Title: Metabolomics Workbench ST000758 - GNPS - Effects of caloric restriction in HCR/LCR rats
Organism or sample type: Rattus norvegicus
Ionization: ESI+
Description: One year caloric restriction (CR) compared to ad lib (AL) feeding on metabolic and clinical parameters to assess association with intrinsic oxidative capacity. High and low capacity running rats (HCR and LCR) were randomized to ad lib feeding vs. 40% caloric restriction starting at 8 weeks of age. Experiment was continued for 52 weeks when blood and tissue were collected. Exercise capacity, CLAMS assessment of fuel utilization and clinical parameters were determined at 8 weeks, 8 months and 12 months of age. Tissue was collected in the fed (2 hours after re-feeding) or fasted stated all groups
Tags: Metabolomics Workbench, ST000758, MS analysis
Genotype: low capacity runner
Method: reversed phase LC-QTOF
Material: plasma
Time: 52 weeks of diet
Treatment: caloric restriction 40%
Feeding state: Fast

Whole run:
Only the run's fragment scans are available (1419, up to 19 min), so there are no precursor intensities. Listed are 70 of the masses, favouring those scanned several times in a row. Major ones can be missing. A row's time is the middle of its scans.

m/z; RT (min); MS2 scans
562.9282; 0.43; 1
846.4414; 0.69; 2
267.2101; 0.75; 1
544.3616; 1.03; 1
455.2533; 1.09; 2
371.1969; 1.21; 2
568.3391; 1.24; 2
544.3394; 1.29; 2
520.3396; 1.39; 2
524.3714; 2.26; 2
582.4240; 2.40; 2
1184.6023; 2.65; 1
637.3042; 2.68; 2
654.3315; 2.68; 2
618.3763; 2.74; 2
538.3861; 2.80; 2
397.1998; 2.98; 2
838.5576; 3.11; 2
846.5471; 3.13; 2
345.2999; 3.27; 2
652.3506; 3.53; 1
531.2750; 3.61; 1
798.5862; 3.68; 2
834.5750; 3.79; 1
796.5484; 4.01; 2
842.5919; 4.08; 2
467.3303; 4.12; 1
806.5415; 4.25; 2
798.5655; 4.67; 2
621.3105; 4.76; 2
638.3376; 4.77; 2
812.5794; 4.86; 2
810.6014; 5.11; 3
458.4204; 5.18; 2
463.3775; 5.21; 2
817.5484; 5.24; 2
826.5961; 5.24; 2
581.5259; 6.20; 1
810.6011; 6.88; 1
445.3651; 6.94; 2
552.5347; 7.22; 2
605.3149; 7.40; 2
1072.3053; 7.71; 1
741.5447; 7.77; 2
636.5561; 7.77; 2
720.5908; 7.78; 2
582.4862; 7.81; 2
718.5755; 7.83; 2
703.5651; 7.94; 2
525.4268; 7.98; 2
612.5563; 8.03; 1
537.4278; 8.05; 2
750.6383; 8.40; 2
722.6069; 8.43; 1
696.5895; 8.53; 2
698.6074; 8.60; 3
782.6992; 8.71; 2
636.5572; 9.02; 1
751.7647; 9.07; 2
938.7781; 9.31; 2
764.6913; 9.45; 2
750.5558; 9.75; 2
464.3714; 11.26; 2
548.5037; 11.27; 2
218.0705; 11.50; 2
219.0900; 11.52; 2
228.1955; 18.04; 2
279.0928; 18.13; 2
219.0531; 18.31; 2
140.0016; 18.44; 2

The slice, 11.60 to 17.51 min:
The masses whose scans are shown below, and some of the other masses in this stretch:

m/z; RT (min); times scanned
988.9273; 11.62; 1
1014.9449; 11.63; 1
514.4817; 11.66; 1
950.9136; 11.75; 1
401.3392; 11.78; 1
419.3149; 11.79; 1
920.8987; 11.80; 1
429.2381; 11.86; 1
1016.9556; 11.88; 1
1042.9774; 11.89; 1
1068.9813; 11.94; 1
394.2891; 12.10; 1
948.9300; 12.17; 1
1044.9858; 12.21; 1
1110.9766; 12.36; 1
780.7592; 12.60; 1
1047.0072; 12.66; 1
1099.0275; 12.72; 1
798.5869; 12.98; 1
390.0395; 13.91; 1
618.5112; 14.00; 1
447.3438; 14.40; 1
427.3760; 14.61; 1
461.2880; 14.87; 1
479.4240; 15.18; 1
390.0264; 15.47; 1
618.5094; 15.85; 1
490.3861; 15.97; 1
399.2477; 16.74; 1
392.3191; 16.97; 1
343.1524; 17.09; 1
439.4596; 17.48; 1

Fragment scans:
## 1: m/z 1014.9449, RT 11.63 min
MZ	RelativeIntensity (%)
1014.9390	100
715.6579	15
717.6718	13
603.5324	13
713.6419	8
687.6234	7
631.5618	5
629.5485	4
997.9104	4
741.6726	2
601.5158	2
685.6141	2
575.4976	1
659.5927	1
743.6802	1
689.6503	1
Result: The ion is C65H124NO6+. Likely class: Glycerolipids.
Peaks:
- 603.5324 C39H71O4+
- 629.5485 C41H73O4+
- 685.6141 C45H81O4+
- 713.6419 C47H85O4+
- 715.6579 C47H87O4+
- 741.6726 C49H89O4+
- 1014.9390 C65H124NO6+ precursor

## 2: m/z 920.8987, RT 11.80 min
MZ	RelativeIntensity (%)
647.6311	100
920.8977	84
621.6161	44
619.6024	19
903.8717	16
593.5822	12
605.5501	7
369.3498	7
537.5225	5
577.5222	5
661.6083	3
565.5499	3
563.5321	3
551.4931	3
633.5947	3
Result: Best ion formula, uncertain: C59H118NO5+.
Peaks:
- 369.3498 C27H45+
- 537.5225 C35H69O3+
- 619.6024 C41H79O3+
- 621.6161 C41H81O3+
- 647.6311 C43H83O3+
- 903.8717 C59H115O5+
- 920.8977 C59H118NO5+ precursor

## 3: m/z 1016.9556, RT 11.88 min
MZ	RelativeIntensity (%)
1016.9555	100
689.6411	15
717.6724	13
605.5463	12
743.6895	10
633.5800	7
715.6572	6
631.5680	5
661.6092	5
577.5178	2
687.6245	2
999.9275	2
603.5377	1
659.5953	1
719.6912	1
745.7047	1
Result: Level 3: TG 62:2 | C65H122O6 | [M+NH4]+. Sum composition; the individual chains are not resolved.
Peaks:
- 577.5178 C37H69O4+
- 603.5377 C39H71O4+
- 631.5680 C41H75O4+
- 633.5800 C41H77O4+
- 659.5953 C43H79O4+
- 689.6411 C45H85O4+
- 715.6572 C47H87O4+
- 717.6724 C47H89O4+
- 743.6895 C49H91O4+
- 999.9275 C65H123O6+
- 1016.9555 C65H126NO6+ precursor

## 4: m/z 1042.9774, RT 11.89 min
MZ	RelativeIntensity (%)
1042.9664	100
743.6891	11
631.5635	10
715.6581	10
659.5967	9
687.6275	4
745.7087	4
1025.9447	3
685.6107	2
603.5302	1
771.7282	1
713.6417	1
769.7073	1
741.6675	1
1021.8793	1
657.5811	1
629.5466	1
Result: Best ion formula, uncertain: C67H128NO6+.
Peaks:
- 631.5635 C41H75O4+
- 657.5811 C43H77O4+
- 659.5967 C43H79O4+
- 685.6107 C45H81O4+
- 687.6275 C45H83O4+
- 713.6417 C47H85O4+
- 715.6581 C47H87O4+
- 743.6891 C49H91O4+
- 745.7087 C49H93O4+
- 769.7073 C51H93O4+
- 771.7282 C51H95O4+
- 1025.9447 C67H125O6+
- 1042.9664 C67H128NO6+ precursor

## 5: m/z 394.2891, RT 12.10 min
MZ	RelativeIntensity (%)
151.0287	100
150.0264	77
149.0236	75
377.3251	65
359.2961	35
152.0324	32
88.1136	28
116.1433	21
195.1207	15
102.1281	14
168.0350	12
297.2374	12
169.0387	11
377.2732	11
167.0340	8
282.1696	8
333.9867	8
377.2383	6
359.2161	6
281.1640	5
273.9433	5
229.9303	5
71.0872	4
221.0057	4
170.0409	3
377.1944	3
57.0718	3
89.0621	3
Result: Small ions: 116.1433 C7H18N+, 102.1281 C6H16N+.

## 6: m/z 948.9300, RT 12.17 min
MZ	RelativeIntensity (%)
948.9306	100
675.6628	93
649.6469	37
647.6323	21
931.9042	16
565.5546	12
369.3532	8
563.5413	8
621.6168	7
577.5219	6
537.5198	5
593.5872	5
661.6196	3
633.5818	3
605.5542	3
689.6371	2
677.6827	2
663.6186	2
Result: Best ion formula, uncertain: C61H122NO5+.
Peaks:
- 369.3532 C27H45+
- 563.5413 C37H71O3+
- 565.5546 C37H73O3+
- 593.5872 C39H77O3+
- 621.6168 C41H81O3+
- 647.6323 C43H83O3+
- 649.6469 C43H85O3+
- 675.6628 C45H87O3+
- 931.9042 C61H119O5+
- 948.9306 C61H122NO5+ precursor

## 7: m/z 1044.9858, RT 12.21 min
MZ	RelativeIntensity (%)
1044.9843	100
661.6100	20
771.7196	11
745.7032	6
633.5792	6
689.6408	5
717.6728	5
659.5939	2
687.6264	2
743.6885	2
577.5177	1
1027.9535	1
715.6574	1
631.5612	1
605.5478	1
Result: Best ion formula, uncertain: C67H130NO6+.
Peaks:
- 577.5177 C37H69O4+
- 605.5478 C39H73O4+
- 633.5792 C41H77O4+
- 661.6100 C43H81O4+
- 687.6264 C45H83O4+
- 689.6408 C45H85O4+
- 715.6574 C47H87O4+
- 717.6728 C47H89O4+
- 743.6885 C49H91O4+
- 745.7032 C49H93O4+
- 771.7196 C51H95O4+
- 1044.9843 C67H130NO6+ precursor

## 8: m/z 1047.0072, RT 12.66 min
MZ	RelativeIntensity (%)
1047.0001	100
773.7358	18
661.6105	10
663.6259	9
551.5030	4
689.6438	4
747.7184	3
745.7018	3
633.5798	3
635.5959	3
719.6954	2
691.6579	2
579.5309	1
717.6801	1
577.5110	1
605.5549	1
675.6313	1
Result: Best ion formula, uncertain: C67H132NO6+.
Peaks:
- 633.5798 C41H77O4+
- 635.5959 C41H79O4+
- 661.6105 C43H81O4+
- 663.6259 C43H83O4+
- 689.6438 C45H85O4+
- 691.6579 C45H87O4+
- 717.6801 C47H89O4+
- 719.6954 C47H91O4+
- 773.7358 C51H97O4+
- 1047.0001 C67H132NO6+ precursor

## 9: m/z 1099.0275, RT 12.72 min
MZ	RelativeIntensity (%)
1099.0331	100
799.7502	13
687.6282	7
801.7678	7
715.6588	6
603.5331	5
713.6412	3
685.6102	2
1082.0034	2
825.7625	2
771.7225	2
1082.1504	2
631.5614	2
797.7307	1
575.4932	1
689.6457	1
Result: Ion C71H136NO6+, likely [M+NH4]+ of C71H132O6; structure open. Likely class: Glycerolipids.
Peaks:
- 685.6102 C45H81O4+
- 687.6282 C45H83O4+
- 689.6457 C45H85O4+
- 713.6412 C47H85O4+
- 715.6588 C47H87O4+
- 771.7225 C51H95O4+
- 797.7307 C52H95NO4+•
- 799.7502 C53H99O4+
- 801.7678 C53H101O4+
- 825.7625 C54H99NO4+•
- 1099.0331 C71H136NO6+ precursor

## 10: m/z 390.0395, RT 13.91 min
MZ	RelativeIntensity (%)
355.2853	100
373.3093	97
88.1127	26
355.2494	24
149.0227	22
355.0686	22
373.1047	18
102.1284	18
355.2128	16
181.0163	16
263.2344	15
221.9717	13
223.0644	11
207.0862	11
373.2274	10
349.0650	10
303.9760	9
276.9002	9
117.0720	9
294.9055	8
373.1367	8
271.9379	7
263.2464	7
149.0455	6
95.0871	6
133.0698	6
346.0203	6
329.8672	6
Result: Small ions: 102.1284 C6H16N+, 88.1127 C5H14N+.

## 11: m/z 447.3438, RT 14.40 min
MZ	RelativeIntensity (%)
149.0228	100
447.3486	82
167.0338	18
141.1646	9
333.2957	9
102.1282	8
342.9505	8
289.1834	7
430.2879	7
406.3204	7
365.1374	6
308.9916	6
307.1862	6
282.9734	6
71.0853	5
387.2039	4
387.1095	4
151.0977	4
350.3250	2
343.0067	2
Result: Best ion formula, uncertain: C28H47O4+. This scan alone may not settle the call.
Peaks:
- 71.0853 C5H11+
- 141.1646 C10H21+
- 149.0228 C8H5O3+
- 151.0977 C6H15O4+
- 167.0338 C8H7O4+
- 447.3486 C28H47O4+ precursor

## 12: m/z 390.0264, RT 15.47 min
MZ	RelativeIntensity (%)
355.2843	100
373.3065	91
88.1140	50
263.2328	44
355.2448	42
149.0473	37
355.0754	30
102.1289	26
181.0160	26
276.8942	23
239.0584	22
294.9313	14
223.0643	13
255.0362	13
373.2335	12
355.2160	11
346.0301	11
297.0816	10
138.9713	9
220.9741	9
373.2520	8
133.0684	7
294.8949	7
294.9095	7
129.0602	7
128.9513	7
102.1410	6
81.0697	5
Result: Small ions: 102.1289 C6H16N+, 81.0697 C6H9+.

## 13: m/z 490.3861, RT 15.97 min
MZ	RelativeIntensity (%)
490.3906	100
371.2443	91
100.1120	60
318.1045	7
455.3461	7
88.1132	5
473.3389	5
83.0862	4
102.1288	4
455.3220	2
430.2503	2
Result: Small ions: 100.1120 C6H14N+, 88.1132 C5H14N+. Ranked ion formulas (unconfirmed): C30H52NO4+, score 0.09.

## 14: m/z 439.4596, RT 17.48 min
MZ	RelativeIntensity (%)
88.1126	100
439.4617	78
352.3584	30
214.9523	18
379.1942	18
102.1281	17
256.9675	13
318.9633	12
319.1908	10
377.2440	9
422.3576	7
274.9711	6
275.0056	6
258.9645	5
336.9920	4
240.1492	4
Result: Small ions: 102.1281 C6H16N+, 88.1126 C5H14N+.

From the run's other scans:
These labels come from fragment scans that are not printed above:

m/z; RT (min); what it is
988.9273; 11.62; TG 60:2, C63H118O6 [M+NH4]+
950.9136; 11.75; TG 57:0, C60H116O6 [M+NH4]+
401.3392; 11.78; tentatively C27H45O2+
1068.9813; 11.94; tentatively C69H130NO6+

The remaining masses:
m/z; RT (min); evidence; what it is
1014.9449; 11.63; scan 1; C65H124NO6+
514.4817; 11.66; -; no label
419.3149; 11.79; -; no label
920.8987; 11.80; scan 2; tentatively C59H118NO5+
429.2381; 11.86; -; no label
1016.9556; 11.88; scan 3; TG 62:2, C65H122O6 [M+NH4]+
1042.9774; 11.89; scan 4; tentatively C67H128NO6+
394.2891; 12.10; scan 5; no label
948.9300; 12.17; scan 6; tentatively C61H122NO5+
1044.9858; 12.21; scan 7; tentatively C67H130NO6+
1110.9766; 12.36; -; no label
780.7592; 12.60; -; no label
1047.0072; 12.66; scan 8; tentatively C67H132NO6+
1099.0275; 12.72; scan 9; probably C71H132O6 [M+NH4]+
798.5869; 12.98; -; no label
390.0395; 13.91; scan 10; no label
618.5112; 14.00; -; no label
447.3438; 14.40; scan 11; tentatively C28H47O4+
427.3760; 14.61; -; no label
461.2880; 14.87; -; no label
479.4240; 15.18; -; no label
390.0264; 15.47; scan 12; no label
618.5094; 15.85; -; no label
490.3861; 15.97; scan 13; no label
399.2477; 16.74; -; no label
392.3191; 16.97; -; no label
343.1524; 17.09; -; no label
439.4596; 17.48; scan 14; no label